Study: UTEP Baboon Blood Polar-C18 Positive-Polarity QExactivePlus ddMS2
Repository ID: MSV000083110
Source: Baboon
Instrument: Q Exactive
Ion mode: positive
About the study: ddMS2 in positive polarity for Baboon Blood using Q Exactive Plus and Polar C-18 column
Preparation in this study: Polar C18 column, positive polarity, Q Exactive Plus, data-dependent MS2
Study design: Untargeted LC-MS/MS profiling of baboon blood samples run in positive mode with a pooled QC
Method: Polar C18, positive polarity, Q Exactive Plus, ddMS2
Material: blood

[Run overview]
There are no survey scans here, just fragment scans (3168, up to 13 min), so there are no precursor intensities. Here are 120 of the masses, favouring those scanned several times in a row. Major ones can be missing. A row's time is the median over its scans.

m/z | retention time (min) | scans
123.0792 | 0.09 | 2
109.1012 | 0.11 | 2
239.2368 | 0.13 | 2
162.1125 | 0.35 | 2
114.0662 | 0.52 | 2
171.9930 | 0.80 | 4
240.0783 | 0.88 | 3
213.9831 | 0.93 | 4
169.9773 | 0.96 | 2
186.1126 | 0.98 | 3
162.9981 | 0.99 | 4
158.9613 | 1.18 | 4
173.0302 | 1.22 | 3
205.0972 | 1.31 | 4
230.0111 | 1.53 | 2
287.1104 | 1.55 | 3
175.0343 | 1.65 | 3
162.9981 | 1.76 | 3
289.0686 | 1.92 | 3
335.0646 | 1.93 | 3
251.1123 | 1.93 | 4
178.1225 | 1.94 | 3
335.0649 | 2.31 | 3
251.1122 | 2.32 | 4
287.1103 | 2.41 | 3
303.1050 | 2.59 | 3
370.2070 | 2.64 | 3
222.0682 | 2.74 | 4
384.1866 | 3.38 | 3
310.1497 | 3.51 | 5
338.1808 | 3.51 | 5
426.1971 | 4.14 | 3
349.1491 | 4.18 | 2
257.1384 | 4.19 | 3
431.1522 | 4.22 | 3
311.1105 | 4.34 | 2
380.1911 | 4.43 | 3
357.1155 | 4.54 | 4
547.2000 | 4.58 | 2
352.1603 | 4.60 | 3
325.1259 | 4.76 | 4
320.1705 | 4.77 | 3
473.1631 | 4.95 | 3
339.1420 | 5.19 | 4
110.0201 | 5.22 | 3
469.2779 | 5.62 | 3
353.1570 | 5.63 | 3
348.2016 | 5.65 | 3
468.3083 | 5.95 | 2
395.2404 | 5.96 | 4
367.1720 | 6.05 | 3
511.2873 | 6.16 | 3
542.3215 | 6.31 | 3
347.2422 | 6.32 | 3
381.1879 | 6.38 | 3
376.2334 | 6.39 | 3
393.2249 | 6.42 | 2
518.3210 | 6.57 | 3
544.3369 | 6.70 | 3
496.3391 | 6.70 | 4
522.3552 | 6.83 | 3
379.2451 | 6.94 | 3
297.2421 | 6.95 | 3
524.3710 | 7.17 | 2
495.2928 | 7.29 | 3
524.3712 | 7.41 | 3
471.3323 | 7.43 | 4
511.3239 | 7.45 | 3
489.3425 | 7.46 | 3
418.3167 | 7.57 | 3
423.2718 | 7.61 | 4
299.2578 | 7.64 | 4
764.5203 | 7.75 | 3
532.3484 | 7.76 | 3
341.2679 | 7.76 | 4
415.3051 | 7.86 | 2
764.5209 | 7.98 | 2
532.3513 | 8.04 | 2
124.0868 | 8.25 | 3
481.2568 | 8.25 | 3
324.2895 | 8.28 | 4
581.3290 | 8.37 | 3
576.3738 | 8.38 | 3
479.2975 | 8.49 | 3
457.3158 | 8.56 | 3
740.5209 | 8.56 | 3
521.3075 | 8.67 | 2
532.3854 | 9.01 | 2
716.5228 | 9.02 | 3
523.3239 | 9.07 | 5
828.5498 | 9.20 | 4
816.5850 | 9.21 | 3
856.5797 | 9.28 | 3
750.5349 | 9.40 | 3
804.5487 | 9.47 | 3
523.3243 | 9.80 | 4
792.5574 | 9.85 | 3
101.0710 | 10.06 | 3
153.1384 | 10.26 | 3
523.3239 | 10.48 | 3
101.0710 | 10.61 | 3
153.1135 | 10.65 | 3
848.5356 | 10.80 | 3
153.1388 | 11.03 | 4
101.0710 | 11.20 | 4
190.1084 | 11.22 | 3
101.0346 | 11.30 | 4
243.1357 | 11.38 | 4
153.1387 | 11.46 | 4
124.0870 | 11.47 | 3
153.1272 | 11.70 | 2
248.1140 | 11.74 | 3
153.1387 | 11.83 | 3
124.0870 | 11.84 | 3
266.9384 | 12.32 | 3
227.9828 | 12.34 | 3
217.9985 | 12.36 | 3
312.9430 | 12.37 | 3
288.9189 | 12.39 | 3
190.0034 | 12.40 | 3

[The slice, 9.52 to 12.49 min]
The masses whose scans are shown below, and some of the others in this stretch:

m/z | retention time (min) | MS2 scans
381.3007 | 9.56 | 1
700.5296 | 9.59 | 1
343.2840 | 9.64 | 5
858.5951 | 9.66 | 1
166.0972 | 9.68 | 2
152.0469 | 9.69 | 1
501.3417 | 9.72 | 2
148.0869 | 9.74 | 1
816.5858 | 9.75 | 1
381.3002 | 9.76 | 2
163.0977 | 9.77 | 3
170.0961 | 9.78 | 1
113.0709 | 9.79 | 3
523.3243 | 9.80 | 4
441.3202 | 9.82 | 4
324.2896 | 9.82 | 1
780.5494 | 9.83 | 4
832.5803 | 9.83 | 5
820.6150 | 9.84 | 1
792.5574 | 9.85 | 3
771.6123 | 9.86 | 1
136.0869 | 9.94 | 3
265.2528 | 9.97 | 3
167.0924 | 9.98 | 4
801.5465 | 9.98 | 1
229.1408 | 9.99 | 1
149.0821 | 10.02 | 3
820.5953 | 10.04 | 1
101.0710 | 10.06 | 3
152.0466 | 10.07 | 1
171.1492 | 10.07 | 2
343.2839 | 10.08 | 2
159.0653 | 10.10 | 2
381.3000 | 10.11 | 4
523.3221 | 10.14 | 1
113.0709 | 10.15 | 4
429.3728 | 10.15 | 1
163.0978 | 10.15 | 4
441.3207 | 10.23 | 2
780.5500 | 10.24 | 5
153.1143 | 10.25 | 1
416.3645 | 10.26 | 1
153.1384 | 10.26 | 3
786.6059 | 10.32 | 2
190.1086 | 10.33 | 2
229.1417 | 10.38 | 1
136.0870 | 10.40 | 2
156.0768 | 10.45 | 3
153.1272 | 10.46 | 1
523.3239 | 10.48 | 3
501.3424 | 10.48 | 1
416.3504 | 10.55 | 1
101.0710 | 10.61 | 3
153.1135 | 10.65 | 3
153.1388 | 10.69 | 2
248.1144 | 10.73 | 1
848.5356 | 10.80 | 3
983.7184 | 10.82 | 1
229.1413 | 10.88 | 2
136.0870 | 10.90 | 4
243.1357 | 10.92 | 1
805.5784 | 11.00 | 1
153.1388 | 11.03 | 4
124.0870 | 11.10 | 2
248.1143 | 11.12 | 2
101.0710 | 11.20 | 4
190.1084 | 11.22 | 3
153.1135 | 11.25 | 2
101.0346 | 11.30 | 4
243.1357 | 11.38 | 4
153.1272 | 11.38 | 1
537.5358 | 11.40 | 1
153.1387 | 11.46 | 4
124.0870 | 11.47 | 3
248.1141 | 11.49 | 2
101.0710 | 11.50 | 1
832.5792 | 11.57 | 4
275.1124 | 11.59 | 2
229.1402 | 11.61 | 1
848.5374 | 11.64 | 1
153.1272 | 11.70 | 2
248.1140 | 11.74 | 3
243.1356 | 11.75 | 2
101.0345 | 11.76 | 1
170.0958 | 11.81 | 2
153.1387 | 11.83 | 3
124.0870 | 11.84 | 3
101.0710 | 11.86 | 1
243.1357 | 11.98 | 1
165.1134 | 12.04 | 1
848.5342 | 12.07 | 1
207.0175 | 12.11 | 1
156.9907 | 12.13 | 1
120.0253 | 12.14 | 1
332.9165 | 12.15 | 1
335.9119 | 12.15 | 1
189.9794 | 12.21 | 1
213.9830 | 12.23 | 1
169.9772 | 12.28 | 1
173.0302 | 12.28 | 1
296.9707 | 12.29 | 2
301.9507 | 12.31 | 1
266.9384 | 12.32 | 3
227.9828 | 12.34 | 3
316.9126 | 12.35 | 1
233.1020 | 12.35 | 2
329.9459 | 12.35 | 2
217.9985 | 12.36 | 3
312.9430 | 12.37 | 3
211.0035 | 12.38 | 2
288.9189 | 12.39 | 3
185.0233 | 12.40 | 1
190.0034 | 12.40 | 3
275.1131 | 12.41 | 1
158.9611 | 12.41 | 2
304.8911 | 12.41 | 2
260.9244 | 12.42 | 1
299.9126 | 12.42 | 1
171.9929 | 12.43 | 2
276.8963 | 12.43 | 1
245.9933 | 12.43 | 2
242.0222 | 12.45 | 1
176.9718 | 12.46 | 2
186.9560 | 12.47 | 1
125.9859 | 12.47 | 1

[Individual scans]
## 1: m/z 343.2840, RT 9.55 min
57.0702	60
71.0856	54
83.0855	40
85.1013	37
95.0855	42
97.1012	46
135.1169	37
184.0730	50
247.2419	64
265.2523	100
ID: Level 3: related to the [M+H]+ ion of Methyl 12-hydroxyoctadecanoate, CCCCCCC(O)CCCCCCCCCCC(=O)OC, with +CO (+27.9949 Da). (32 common, 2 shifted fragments) So [M+H]+ of C20H38O4. The formula is firmer than the structure.
Assigned peaks: 57.0702 C4H9+ | 71.0856 C5H11+ | 83.0855 C6H11+ | 85.1013 C6H13+ | 95.0855 C7H11+ | 97.1012 C7H13+ | 135.1169 C10H15+ | 247.2419 C18H31+ | 265.2523 C18H33O+ (C2H6O3 lost)

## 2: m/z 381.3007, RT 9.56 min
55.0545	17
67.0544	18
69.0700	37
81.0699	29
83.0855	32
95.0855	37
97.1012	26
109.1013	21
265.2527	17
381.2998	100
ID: Composition C23H41O4+; not identified further. (p = 1.00). Class: Glycerolipids.
Assigned peaks: 55.0545 C4H7+ | 67.0544 C5H7+ | 69.0700 C5H9+ | 81.0699 C6H9+ | 83.0855 C6H11+ | 95.0855 C7H11+ | 97.1012 C7H13+ | 109.1013 C8H13+ | 265.2527 C18H33O+ (C5H8O3 lost) | 381.2998 C23H41O4+ precursor

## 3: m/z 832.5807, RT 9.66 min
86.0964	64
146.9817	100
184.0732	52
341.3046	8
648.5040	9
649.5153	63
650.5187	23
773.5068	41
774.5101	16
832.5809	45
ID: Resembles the [M+Na]+ spectrum of PC 36:4 (m/z 804.5514); the precursor differs by +C2H4. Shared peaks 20, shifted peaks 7. That gives C46H84NO8P ([M+Na]+). Treat the relationship as a lead only.
Assigned peaks: 86.0964 C5H12N+ | 146.9817 C2H5NaO4P+ | 341.3046 C21H41O3+ | 773.5068 C43H75NaO8P+ (C3H9N lost) | 832.5809 C46H84NNaO8P+ precursor

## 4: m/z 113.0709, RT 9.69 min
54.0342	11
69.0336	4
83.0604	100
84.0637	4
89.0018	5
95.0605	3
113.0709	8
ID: Composition C5H9N2O+; not identified further. (p = 1.00).
Possible structures for C5H8N2O [M+H]+ (probability): 2H-pyrimidin-1-ylmethanol, OCN1C=CC=NC1, p=24% | N#CCCN1COC1 (in silico), p=3% | other, p=73%
Assigned peaks: 54.0342 C3H4N+ (C2H5NO lost) | 69.0336 C4H5O+ (CH4N2 lost) | 83.0604 C4H7N2+ (CH2O lost) | 113.0709 C5H9N2O+ precursor

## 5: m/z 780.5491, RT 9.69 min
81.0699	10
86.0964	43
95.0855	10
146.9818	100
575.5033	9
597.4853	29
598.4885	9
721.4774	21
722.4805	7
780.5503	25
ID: Likely formula C42H80NO8P ([M+Na]+, ion C42H80NNaO8P+). (p = 0.89). Class: Glycerophospholipids.
Assigned peaks: 81.0699 C6H9+ | 86.0964 C5H12N+ | 95.0855 C7H11+ | 146.9818 C2H5NaO4P+ | 575.5033 C37H67O4+ | 721.4774 C39H71NaO8P+ (C3H9N lost) | 780.5503 C42H80NNaO8P+ precursor

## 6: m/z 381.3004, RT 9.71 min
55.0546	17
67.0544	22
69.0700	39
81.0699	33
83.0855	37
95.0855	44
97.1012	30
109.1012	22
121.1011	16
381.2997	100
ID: Composition C23H41O4+; not identified further. (p = 1.00). Class: Glycerolipids.
Assigned peaks: 55.0546 C4H7+ | 67.0544 C5H7+ | 69.0700 C5H9+ | 81.0699 C6H9+ | 83.0855 C6H11+ | 95.0855 C7H11+ | 97.1012 C7H13+ | 109.1012 C8H13+ | 121.1011 C9H13+ | 381.2997 C23H41O4+ precursor

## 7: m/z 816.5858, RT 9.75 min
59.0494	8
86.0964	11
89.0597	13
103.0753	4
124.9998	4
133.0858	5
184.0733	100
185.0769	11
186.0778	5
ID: Ion formula probably C46H84NNaO7P+. (p = 0.57). Class: Glycerophospholipids.
Assigned peaks: 59.0494 C3H7O+ | 86.0964 C5H12N+

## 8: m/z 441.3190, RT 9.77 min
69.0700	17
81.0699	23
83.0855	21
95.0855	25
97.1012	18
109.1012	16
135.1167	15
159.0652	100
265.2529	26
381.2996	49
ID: Likely formula C25H44O6 ([M+H]+, ion C25H45O6+). (p = 0.98). Class: Glycerolipids.
Assigned peaks: 69.0700 C5H9+ | 81.0699 C6H9+ | 83.0855 C6H11+ | 95.0855 C7H11+ | 97.1012 C7H13+ | 109.1012 C8H13+ | 135.1167 C10H15+ | 159.0652 C7H11O4+ | 265.2529 C18H33O+ (C7H12O5 lost) | 381.2996 C23H41O4+ (C2H4O2 lost)

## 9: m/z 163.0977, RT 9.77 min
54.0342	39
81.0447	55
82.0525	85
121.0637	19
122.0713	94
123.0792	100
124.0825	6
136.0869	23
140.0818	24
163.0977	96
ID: Composition C8H11N4+; not identified further. (p = 1.00).
Assigned peaks: 54.0342 C3H4N+ (C5H7N3 lost) | 81.0447 C4H5N2+ (C4H6N2 lost) | 121.0637 C6H7N3+• | 122.0713 C6H8N3+ (C2H3N lost) | 123.0792 C6H9N3+• | 136.0869 C7H10N3+ (HCN lost) | 163.0977 C8H11N4+ precursor

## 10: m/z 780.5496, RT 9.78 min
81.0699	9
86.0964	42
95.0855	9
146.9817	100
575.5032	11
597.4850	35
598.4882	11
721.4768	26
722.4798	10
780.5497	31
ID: Likely formula C42H80NO8P ([M+Na]+, ion C42H80NNaO8P+). (p = 0.96). Class: Glycerophospholipids.
Assigned peaks: 81.0699 C6H9+ | 86.0964 C5H12N+ | 95.0855 C7H11+ | 146.9817 C2H5NaO4P+ | 575.5032 C37H67O4+ | 721.4768 C39H71NaO8P+ (C3H9N lost) | 780.5497 C42H80NNaO8P+ precursor

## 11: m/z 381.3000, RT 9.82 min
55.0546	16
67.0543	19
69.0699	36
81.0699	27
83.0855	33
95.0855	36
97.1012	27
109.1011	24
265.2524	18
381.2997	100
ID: Composition C23H41O4+; not identified further. (p = 1.00). Class: Glycerolipids.
Assigned peaks: 55.0546 C4H7+ | 67.0543 C5H7+ | 69.0699 C5H9+ | 81.0699 C6H9+ | 83.0855 C6H11+ | 95.0855 C7H11+ | 97.1012 C7H13+ | 109.1011 C8H13+ | 265.2524 C18H33O+ (C5H8O3 lost) | 381.2997 C23H41O4+ precursor

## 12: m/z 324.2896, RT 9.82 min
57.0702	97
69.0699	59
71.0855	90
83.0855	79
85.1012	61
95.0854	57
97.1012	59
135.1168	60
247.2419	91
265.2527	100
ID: Composition C20H38NO2+; not identified further. (p = 0.98).
Assigned peaks: 57.0702 C4H9+ | 69.0699 C5H9+ | 71.0855 C5H11+ | 83.0855 C6H11+ | 85.1012 C6H13+ | 95.0854 C7H11+ | 97.1012 C7H13+ | 135.1168 C10H15+ (C10H23NO2 lost) | 247.2419 C18H31+ (C2H7NO2 lost) | 265.2527 C18H33O+ (C2H5NO lost)

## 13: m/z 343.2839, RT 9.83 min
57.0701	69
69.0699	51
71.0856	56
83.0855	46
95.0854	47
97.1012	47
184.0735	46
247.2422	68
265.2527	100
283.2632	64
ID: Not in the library, but it fragments like Methyl 12-hydroxyoctadecanoate (CCCCCCC(O)CCCCCCCCCCC(=O)OC) offset by +27.9949 = +CO. 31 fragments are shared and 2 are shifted. That gives C20H38O4 ([M+H]+). Treat the relationship as a lead only.
Assigned peaks: 57.0701 C4H9+ | 69.0699 C5H9+ | 71.0856 C5H11+ | 83.0855 C6H11+ | 95.0854 C7H11+ | 97.1012 C7H13+ | 247.2422 C18H31+ | 265.2527 C18H33O+ (C2H6O3 lost)

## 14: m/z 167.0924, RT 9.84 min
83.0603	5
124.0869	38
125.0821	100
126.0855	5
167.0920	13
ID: Likely formula C7H10N4O ([M+H]+, ion C7H11N4O+). (p = 0.94). Class: Organonitrogen compounds.
Possible structures for C7H10N4O [M+H]+ (probability): CC(=O)Nc1nc(C)nc(C)n1 (in silico), p=6% | CC(=O)Nc1nnc(C)c(C)n1 (in silico), p=5% | N-[6-(methylamino)pyrimidin-4-yl]acetamide, CNc1cc(NC(C)=O)ncn1, p=4% | other, p=85%
Assigned peaks: 83.0603 C4H7N2+ (C3H4N2O lost) | 124.0869 C6H10N3+ (HNCO lost) | 125.0821 C5H9N4+ (C2H2O lost) | 167.0920 C7H11N4O+ precursor

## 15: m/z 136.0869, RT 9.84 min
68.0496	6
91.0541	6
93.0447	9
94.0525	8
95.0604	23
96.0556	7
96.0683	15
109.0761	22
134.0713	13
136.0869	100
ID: Composition C7H10N3+; not identified further. (p = 1.00).
Assigned peaks: 68.0496 C4H6N+ (C3H4N2 lost) | 93.0447 C5H5N2+ (C2H5N lost) | 94.0525 C5H6N2+• | 95.0604 C5H7N2+ (C2H3N lost) | 96.0556 C4H6N3+ (C3H4 lost) | 109.0761 C6H9N2+ (HCN lost) | 136.0869 C7H10N3+ precursor

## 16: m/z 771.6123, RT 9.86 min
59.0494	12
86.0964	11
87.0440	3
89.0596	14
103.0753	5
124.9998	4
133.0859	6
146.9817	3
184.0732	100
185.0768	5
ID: By mass alone: 133.0859 C6H13O3+, 89.0596 C4H9O2+, 86.0964 C5H12N+, 59.0494 C3H7O+.

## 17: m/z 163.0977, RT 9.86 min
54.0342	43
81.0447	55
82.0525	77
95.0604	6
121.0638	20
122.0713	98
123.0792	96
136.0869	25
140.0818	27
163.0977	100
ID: Composition C8H11N4+; not identified further. (p = 1.00).
Assigned peaks: 54.0342 C3H4N+ (C5H7N3 lost) | 81.0447 C4H5N2+ (C4H6N2 lost) | 95.0604 C5H7N2+ (C3H4N2 lost) | 121.0638 C6H7N3+• | 122.0713 C6H8N3+ (C2H3N lost) | 123.0792 C6H9N3+• | 136.0869 C7H10N3+ (HCN lost) | 163.0977 C8H11N4+ precursor

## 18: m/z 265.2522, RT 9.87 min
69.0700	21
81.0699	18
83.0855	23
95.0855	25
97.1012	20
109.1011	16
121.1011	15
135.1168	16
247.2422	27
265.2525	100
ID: Composition C18H33O+; not identified further. (p = 1.00). Class: Fatty Acyls.
Assigned peaks: 69.0700 C5H9+ (C13H24O lost) | 81.0699 C6H9+ (C12H24O lost) | 83.0855 C6H11+ (C12H22O lost) | 95.0855 C7H11+ (C11H22O lost) | 97.1012 C7H13+ (C11H20O lost) | 109.1011 C8H13+ (C10H20O lost) | 121.1011 C9H13+ (C9H20O lost) | 135.1168 C10H15+ (C8H18O lost) | 247.2422 C18H31+ (H2O lost) | 265.2525 C18H33O+ precursor

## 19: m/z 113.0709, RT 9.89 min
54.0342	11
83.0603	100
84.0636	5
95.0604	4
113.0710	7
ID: Composition C5H9N2O+; not identified further. (p = 1.00).
Possible structures for C5H8N2O [M+H]+ (probability): 2H-pyrimidin-1-ylmethanol, OCN1C=CC=NC1, p=24% | N#CCCN1COC1 (in silico), p=3% | other, p=73%
Assigned peaks: 54.0342 C3H4N+ (C2H5NO lost) | 83.0603 C4H7N2+ (CH2O lost) | 113.0710 C5H9N2O+ precursor

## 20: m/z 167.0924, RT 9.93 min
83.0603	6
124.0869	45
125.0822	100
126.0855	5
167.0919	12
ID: Likely formula C7H10N4O ([M+H]+, ion C7H11N4O+). (p = 0.94). Class: Organonitrogen compounds.
Possible structures for C7H10N4O [M+H]+ (probability): CC(=O)Nc1nc(C)nc(C)n1 (in silico), p=6% | CC(=O)Nc1nnc(C)c(C)n1 (in silico), p=5% | N-[6-(methylamino)pyrimidin-4-yl]acetamide, CNc1cc(NC(C)=O)ncn1, p=4% | other, p=85%
Assigned peaks: 83.0603 C4H7N2+ (C3H4N2O lost) | 124.0869 C6H10N3+ (HNCO lost) | 125.0822 C5H9N4+ (C2H2O lost) | 167.0919 C7H11N4O+ precursor

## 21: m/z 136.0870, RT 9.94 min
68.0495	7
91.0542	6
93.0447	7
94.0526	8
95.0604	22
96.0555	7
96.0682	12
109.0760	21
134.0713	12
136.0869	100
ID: Composition C7H10N3+; not identified further. (p = 1.00).
Assigned peaks: 68.0495 C4H6N+ (C3H4N2 lost) | 93.0447 C5H5N2+ (C2H5N lost) | 94.0526 C5H6N2+• | 95.0604 C5H7N2+ (C2H3N lost) | 96.0555 C4H6N3+ (C3H4 lost) | 109.0760 C6H9N2+ (HCN lost) | 136.0869 C7H10N3+ precursor

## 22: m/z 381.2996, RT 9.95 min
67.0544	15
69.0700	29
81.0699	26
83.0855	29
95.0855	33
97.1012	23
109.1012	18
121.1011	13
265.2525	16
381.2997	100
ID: Composition C23H41O4+; not identified further. (p = 1.00). Class: Glycerolipids.
Assigned peaks: 67.0544 C5H7+ | 69.0700 C5H9+ | 81.0699 C6H9+ | 83.0855 C6H11+ | 95.0855 C7H11+ | 97.1012 C7H13+ | 109.1012 C8H13+ | 121.1011 C9H13+ | 265.2525 C18H33O+ (C5H8O3 lost) | 381.2997 C23H41O4+ precursor

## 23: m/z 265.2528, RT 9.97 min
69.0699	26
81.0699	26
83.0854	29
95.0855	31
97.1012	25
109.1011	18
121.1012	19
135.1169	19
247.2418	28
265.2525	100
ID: Composition C18H33O+; not identified further. (p = 1.00). Class: Fatty Acyls.
Assigned peaks: 69.0699 C5H9+ (C13H24O lost) | 81.0699 C6H9+ (C12H24O lost) | 83.0854 C6H11+ (C12H22O lost) | 95.0855 C7H11+ (C11H22O lost) | 97.1012 C7H13+ (C11H20O lost) | 109.1011 C8H13+ (C10H20O lost) | 121.1012 C9H13+ (C9H20O lost) | 135.1169 C10H15+ (C8H18O lost) | 247.2418 C18H31+ (H2O lost) | 265.2525 C18H33O+ precursor

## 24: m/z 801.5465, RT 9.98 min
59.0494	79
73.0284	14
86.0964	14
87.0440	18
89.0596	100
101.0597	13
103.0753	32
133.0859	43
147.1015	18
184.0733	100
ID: By mass alone: 147.1015 C7H15O3+, 133.0859 C6H13O3+, 103.0753 C5H11O2+, 101.0597 C5H9O2+, 89.0596 C4H9O2+, 87.0440 C4H7O2+, 86.0964 C5H12N+, 73.0284 C3H5O2+, 59.0494 C3H7O+. Commonly read as 133.0859 (polyethylene glycol unit), 89.0596 (polyethylene glycol unit), though other structures fit.

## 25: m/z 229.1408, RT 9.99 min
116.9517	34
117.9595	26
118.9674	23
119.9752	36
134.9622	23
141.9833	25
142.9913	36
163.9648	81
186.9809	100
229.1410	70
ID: Likely inorganic or metal-containing ion. (p = 0.80)

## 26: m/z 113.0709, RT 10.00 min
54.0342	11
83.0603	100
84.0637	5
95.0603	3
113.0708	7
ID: Composition C5H9N2O+; not identified further. (p = 1.00).
Assigned peaks: 54.0342 C3H4N+ (C2H5NO lost) | 83.0603 C4H7N2+ (CH2O lost) | 113.0708 C5H9N2O+ precursor

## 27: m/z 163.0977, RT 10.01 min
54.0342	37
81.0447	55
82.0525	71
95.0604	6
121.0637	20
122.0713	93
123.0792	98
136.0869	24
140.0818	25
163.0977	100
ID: Composition C8H11N4+; not identified further. (p = 1.00).
Assigned peaks: 54.0342 C3H4N+ (C5H7N3 lost) | 81.0447 C4H5N2+ (C4H6N2 lost) | 95.0604 C5H7N2+ (C3H4N2 lost) | 121.0637 C6H7N3+• | 122.0713 C6H8N3+ (C2H3N lost) | 123.0792 C6H9N3+• | 136.0869 C7H10N3+ (HCN lost) | 163.0977 C8H11N4+ precursor

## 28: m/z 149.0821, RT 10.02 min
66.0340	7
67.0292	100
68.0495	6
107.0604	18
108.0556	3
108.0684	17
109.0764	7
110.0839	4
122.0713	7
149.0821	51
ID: Composition C7H9N4+; not identified further. (p = 1.00).
Assigned peaks: 66.0340 C4H4N+ (C3H5N3 lost) | 67.0292 C3H3N2+ (C4H6N2 lost) | 68.0495 C4H6N+ (C3H3N3 lost) | 107.0604 C6H7N2+ (CH2N2 lost) | 108.0684 C6H8N2+• | 109.0764 C6H9N2+ (CN2 lost) | 122.0713 C6H8N3+ (HCN lost) | 149.0821 C7H9N4+ precursor

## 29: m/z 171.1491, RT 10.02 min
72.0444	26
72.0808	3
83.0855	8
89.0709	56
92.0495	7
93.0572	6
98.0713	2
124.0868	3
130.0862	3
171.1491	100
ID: Likely formula C9H18N2O ([M+H]+, ion C9H19N2O+). (p = 0.88).
Possible structures for C9H18N2O [M+H]+ (probability): 3-Cyclohexyl-1,1-dimethylurea, CN(C)C(=O)NC1CCCCC1, p=35% | other, p=65%
Assigned peaks: 72.0444 C3H6NO+ (C6H13N lost) | 72.0808 C4H10N+ (C5H9NO lost) | 83.0855 C6H11+ (C3H8N2O lost) | 89.0709 C3H9N2O+ (C6H10 lost) | 92.0495 C6H6N+ | 93.0572 C6H7N+• | 171.1491 C9H19N2O+ precursor

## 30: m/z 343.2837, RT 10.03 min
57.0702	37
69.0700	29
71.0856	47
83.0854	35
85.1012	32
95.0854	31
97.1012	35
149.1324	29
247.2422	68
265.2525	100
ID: [M+H]+ of C20H38O4; a weak lead is 9-acetyloxyoctadecanoic acid, CCCCCCCCCC(CCCCCCCC(=O)O)OC(C)=O or something close to it. (p = 0.52). Class: Fatty Acyls.
Possible structures for C20H38O4 [M+H]+ (probability): 9-acetyloxyoctadecanoic acid, CCCCCCCCCC(CCCCCCCC(=O)O)OC(C)=O, p=5% | 12-acetyloxyoctadecanoic acid, CCCCCCC(CCCCCCCCCCC(=O)O)OC(C)=O, p=5% | 8-acetyloxyoctadecanoic acid, CCCCCCCCCCC(CCCCCCC(=O)O)OC(C)=O, p=5% | 10-acetyloxyoctadecanoic acid, CCCCCCCCC(CCCCCCCCC(=O)O)OC(C)=O, p=3% | other, p=82%
Assigned peaks: 57.0702 C4H9+ | 69.0700 C5H9+ | 71.0856 C5H11+ | 83.0854 C6H11+ | 85.1012 C6H13+ | 95.0854 C7H11+ | 97.1012 C7H13+ | 149.1324 C11H17+ | 247.2422 C18H31+ | 265.2525 C18H33O+ (C2H6O3 lost)

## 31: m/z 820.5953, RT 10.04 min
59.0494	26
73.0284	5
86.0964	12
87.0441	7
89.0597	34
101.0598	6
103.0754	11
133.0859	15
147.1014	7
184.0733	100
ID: By mass alone: 147.1014 C7H15O3+, 133.0859 C6H13O3+, 103.0754 C5H11O2+, 101.0598 C5H9O2+, 89.0597 C4H9O2+, 87.0441 C4H7O2+, 86.0964 C5H12N+, 73.0284 C3H5O2+, 59.0494 C3H7O+. Commonly read as 89.0597 (polyethylene glycol unit), though other structures fit.

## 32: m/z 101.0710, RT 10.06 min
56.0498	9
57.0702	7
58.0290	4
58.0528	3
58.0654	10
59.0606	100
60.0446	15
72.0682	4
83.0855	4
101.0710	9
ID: Likely formula C4H8N2O ([M+H]+, ion C4H9N2O+). (p = 0.80).
Assigned peaks: 56.0498 C3H6N+ (CH3NO lost) | 58.0654 C3H8N+ (HNCO lost) | 59.0606 C2H7N2+ (C2H2O lost) | 60.0446 C2H6NO+ (C2H3N lost) | 101.0710 C4H9N2O+ precursor

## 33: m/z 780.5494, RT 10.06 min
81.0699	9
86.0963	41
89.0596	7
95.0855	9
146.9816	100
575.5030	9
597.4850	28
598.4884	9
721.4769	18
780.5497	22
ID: Likely formula C42H80NO8P ([M+Na]+, ion C42H80NNaO8P+). (p = 0.88). Class: Glycerophospholipids.
Assigned peaks: 81.0699 C6H9+ | 86.0963 C5H12N+ | 95.0855 C7H11+ | 146.9816 C2H5NaO4P+ | 721.4769 C39H71NaO8P+ (C3H9N lost) | 780.5497 C42H80NNaO8P+ precursor

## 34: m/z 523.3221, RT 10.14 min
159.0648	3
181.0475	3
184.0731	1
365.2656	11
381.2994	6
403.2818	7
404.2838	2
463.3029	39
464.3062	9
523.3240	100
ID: [M+Na]+ of C27H48O8; a weak lead is 2,3-diacetyloxypropyl 12-acetyloxyoctadecanoate, CCCCCCC(CCCCCCCCCCC(=O)OCC(COC(C)=O)OC(C)=O)OC(C)=O or something close to it. (p = 0.52).
Possible structures for C27H48O8 [M+Na]+ (probability): 2,3-diacetyloxypropyl 12-acetyloxyoctadecanoate, CCCCCCC(CCCCCCCCCCC(=O)OCC(COC(C)=O)OC(C)=O)OC(C)=O, p=32% | 1,3-diacetyloxypropan-2-yl 12-acetyloxyoctadecanoate, CCCCCCC(CCCCCCCCCCC(=O)OC(COC(C)=O)COC(C)=O)OC(C)=O, p=7% | CCCCCCCC(CCCCCCCCCC(=O)OCC(COC(C)=O)OC(C)=O)OC(C)=O, p=6% | 2,3-diacetyloxypropyl 3-acetyloxyoctadecanoate, CCCCCCCCCCCCCCCC(CC(=O)OCC(COC(C)=O)OC(C)=O)OC(C)=O, p=3% | other, p=52%
Assigned peaks: 159.0648 C7H11O4+ | 181.0475 C7H10NaO4+ | 365.2656 C20H38NaO4+ (C7H10O4 lost) | 381.2994 C23H41O4+ (C4H7NaO4 lost) | 403.2818 C23H40NaO4+ (C4H8O4 lost) | 463.3029 C25H44NaO6+ (C2H4O2 lost) | 523.3240 C27H48NaO8+ precursor

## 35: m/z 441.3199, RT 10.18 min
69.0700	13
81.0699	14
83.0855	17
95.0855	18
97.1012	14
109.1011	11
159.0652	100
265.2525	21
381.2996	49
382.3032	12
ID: Likely formula C25H44O6 ([M+H]+, ion C25H45O6+). (p = 0.98). Class: Glycerolipids.
Assigned peaks: 69.0700 C5H9+ | 81.0699 C6H9+ | 83.0855 C6H11+ | 95.0855 C7H11+ | 97.1012 C7H13+ | 109.1011 C8H13+ | 159.0652 C7H11O4+ | 265.2525 C18H33O+ (C7H12O5 lost) | 381.2996 C23H41O4+ (C2H4O2 lost)

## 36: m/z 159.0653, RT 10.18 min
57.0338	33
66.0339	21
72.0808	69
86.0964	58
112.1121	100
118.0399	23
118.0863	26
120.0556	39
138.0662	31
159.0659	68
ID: By mass alone: 120.0556 C6H6N3+, 118.0399 C6H4N3+, 66.0339 C4H4N+, 57.0338 C3H5O+.

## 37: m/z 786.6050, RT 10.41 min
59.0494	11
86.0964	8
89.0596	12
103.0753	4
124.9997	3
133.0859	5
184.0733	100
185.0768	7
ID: By mass alone: 133.0859 C6H13O3+, 89.0596 C4H9O2+, 86.0964 C5H12N+, 59.0494 C3H7O+.

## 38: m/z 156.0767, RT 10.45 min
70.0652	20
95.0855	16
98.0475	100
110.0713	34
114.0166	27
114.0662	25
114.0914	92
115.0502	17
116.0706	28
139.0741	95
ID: Ion formula probably C6H10N3O2+. (p = 0.69).
Assigned peaks: 70.0652 C4H8N+ (C2H2N2O2 lost) | 110.0713 C5H8N3+ (CH2O2 lost) | 114.0662 C4H8N3O+ (C2H2O lost) | 115.0502 C4H7N2O2+ (C2H3N lost) | 116.0706 C5H10NO2+ (CN2 lost) | 139.0741 C6H9N3O+•

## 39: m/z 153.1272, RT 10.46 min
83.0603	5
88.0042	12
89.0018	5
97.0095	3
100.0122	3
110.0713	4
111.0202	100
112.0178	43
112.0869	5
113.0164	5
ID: Ion formula probably C10H17O+. Much of the strong signal is not assigned to this ion.

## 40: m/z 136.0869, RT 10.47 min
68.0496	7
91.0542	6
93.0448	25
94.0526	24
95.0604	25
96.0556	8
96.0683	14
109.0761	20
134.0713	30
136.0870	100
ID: Composition C7H10N3+; not identified further. (p = 1.00).
Assigned peaks: 68.0496 C4H6N+ (C3H4N2 lost) | 93.0448 C5H5N2+ (C2H5N lost) | 94.0526 C5H6N2+• | 95.0604 C5H7N2+ (C2H3N lost) | 109.0761 C6H9N2+ (HCN lost) | 136.0870 C7H10N3+ precursor

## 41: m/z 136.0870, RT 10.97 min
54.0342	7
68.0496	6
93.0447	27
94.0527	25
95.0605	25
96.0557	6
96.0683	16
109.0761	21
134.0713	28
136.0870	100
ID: Composition C7H10N3+; not identified further. (p = 1.00).
Assigned peaks: 54.0342 C3H4N+ (C4H6N2 lost) | 68.0496 C4H6N+ (C3H4N2 lost) | 93.0447 C5H5N2+ (C2H5N lost) | 94.0527 C5H6N2+• | 95.0605 C5H7N2+ (C2H3N lost) | 109.0761 C6H9N2+ (HCN lost) | 136.0870 C7H10N3+ precursor

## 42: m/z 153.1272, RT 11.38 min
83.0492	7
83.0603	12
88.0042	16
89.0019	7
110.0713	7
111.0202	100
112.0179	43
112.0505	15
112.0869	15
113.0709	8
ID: Ion formula probably C10H17O+. Much of the strong signal is not assigned to this ion.

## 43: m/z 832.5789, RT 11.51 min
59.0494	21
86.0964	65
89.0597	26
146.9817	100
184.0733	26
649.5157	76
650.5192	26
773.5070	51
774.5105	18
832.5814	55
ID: Ion formula probably C46H84NNaO8P+. This scan alone may not settle the call. (p = 0.65).
Assigned peaks: 59.0494 C3H7O+ | 86.0964 C5H12N+ | 146.9817 C2H5NaO4P+ | 773.5070 C43H75NaO8P+ (C3H9N lost) | 832.5814 C46H84NNaO8P+ precursor

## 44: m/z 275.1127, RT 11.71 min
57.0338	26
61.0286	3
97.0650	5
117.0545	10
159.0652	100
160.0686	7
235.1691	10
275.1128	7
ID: Ranked ion formulas (unconfirmed): C12H19O7+ 0.85. If right, neutral C12H18O7, [M+H]+. If C12H19O7+: peaks explained: 159.0652 C7H11O4+, 117.0545 C5H9O3+, 97.0650 C6H9O+, 57.0338 C3H5O+.

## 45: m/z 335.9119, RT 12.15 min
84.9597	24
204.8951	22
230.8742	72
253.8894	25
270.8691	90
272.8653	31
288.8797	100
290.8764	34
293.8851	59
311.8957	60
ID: Likely inorganic or metal-containing ion. (p = 0.65)

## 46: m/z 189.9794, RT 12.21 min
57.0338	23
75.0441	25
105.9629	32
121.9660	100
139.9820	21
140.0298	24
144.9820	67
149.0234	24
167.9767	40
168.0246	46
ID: Unassigned.

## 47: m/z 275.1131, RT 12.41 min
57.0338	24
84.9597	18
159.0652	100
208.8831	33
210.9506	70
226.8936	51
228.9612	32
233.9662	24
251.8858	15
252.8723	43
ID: By mass alone: 159.0652 C7H11O4+, 57.0338 C3H5O+.

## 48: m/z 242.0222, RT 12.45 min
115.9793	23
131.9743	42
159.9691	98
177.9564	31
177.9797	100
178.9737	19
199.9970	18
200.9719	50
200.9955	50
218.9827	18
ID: Likely inorganic or metal-containing ion. (p = 0.80)

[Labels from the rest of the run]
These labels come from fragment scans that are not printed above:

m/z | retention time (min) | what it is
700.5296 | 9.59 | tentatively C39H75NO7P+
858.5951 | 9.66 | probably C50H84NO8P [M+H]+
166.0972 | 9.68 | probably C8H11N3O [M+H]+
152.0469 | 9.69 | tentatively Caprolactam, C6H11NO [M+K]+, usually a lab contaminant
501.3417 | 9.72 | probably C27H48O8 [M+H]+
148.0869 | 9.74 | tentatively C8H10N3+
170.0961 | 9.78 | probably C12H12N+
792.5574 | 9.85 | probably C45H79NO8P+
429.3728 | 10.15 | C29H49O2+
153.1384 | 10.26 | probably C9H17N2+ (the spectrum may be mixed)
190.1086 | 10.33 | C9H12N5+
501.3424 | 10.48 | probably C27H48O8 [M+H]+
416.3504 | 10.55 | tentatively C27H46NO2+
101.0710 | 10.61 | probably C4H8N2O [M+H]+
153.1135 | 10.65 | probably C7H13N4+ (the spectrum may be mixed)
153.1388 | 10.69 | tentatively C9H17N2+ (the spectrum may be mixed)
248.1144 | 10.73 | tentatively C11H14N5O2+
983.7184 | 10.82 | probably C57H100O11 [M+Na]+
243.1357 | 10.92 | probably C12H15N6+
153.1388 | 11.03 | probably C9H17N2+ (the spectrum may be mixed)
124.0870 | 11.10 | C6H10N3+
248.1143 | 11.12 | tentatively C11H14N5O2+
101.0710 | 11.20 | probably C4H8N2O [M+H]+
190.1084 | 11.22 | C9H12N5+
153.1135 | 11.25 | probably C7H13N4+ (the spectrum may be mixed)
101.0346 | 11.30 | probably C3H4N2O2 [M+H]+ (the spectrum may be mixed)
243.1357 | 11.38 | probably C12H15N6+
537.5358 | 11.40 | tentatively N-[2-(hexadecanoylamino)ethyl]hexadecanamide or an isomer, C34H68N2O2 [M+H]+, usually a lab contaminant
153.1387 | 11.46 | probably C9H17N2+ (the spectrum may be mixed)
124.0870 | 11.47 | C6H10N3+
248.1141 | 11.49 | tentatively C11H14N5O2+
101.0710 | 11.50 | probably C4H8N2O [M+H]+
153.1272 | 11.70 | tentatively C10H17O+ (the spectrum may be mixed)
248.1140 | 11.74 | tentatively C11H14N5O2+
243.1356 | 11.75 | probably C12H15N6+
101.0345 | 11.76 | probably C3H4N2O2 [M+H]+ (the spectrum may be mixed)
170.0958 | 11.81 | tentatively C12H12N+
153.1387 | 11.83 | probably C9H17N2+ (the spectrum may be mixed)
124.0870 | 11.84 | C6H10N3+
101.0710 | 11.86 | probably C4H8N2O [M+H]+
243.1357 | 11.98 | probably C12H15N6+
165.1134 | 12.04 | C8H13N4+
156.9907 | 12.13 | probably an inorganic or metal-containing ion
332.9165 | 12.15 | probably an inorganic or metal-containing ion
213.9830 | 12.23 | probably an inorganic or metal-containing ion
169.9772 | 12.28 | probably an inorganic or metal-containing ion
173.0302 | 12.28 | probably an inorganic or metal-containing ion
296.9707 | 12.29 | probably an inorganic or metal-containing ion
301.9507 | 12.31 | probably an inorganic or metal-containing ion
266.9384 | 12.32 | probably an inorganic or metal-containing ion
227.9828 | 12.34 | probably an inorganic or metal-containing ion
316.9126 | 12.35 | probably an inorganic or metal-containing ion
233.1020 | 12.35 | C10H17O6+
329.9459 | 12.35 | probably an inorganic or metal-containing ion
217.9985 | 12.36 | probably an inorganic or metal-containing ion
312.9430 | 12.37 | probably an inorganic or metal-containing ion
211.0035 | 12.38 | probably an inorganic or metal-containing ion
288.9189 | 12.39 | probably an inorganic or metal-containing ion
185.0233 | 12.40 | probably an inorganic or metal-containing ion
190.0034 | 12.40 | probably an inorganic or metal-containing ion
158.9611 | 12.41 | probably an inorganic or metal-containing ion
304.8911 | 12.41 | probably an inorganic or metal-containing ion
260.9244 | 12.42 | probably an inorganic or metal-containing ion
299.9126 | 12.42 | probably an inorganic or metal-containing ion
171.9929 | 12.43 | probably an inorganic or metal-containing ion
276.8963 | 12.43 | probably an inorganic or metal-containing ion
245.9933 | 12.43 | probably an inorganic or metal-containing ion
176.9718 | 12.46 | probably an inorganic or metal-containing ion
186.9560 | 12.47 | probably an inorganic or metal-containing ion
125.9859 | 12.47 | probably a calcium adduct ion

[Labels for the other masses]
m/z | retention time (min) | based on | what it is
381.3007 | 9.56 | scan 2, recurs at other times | C23H41O4+ (perhaps background, or a peak's tail)
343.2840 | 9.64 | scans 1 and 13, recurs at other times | probably C20H38O4 [M+H]+ (perhaps background, or a peak's tail)
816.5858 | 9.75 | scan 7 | tentatively C46H84NNaO7P+
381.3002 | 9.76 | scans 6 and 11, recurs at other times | C23H41O4+ (perhaps background, or a peak's tail)
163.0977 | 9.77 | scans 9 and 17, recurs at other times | C8H11N4+ (perhaps background, or a peak's tail)
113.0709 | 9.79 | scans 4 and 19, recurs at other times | C5H9N2O+ (perhaps background, or a peak's tail)
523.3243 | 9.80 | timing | probably [M+Na]+ of the molecule that gives 501.3417 (C27H48O8)
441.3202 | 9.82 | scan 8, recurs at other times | probably C25H44O6 [M+H]+ (perhaps background, or a peak's tail)
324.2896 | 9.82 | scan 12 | C20H38NO2+
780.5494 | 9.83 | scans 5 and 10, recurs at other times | probably C42H80NO8P [M+Na]+ (perhaps background, or a peak's tail)
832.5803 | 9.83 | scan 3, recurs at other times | probably C46H84NO8P [M+Na]+ (perhaps background, or a peak's tail)
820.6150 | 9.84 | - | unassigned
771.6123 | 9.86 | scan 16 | unassigned
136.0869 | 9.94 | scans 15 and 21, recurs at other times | C7H10N3+ (perhaps background, or a peak's tail)
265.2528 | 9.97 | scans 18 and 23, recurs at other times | C18H33O+ (perhaps background, or a peak's tail)
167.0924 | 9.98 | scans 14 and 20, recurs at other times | probably C7H10N4O [M+H]+ (perhaps background, or a peak's tail)
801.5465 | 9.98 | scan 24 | unassigned
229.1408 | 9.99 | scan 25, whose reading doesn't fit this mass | unassigned
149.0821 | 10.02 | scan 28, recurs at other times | C7H9N4+ (perhaps background, or a peak's tail)
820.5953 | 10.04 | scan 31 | unassigned
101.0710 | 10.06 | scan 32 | probably C4H8N2O [M+H]+
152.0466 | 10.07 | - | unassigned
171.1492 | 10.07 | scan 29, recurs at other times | probably C9H18N2O [M+H]+ (perhaps background, or a peak's tail)
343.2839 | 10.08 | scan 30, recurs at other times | tentatively 9-acetyloxyoctadecanoic acid or an isomer, C20H38O4 [M+H]+ (perhaps background, or a peak's tail)
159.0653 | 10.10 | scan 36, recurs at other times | unassigned (perhaps background, or a peak's tail)
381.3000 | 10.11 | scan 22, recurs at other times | C23H41O4+ (perhaps background, or a peak's tail)
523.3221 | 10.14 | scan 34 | tentatively 2,3-diacetyloxypropyl 12-acetyloxyoctadecanoate or an isomer, C27H48O8 [M+Na]+
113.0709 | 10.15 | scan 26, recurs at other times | C5H9N2O+ (perhaps background, or a peak's tail)
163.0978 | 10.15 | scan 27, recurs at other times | C8H11N4+ (perhaps background, or a peak's tail)
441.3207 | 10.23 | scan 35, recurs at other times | probably C25H44O6 [M+H]+ (perhaps background, or a peak's tail)
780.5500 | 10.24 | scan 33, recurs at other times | probably C42H80NO8P [M+Na]+ (perhaps background, or a peak's tail)
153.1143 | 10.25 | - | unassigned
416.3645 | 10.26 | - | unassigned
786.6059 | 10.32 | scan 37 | unassigned
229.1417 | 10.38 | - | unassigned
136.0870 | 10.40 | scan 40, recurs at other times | C7H10N3+ (perhaps background, or a peak's tail)
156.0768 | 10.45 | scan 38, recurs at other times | tentatively C6H10N3O2+ (perhaps background, or a peak's tail)
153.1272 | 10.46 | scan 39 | tentatively C10H17O+ (the spectrum may be mixed)
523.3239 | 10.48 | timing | probably [M+Na]+ of the molecule that gives 501.3424 (C27H48O8)
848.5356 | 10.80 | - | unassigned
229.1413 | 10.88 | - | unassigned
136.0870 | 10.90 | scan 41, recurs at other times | C7H10N3+ (perhaps background, or a peak's tail)
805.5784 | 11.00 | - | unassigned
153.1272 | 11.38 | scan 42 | tentatively C10H17O+ (the spectrum may be mixed)
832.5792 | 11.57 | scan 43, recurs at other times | tentatively C46H84NNaO8P+ (perhaps background, or a peak's tail)
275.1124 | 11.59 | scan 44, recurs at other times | unassigned (perhaps background, or a peak's tail)
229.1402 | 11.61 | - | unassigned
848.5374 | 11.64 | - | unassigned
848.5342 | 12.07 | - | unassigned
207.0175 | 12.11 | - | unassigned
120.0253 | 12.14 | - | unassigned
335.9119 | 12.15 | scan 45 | probably an inorganic or metal-containing ion
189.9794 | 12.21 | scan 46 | unassigned
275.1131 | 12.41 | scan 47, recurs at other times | unassigned (perhaps background, or a peak's tail)
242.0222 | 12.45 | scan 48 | probably an inorganic or metal-containing ion

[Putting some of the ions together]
- At 9.72 min, 2 masses probably come from one molecule, C27H48O8: 501.3417 [M+H]+ and 523.3243 [M+Na]+.
- At 10.48 min, 2 masses probably come from one molecule, C27H48O8: 501.3424 [M+H]+ and 523.3239 [M+Na]+.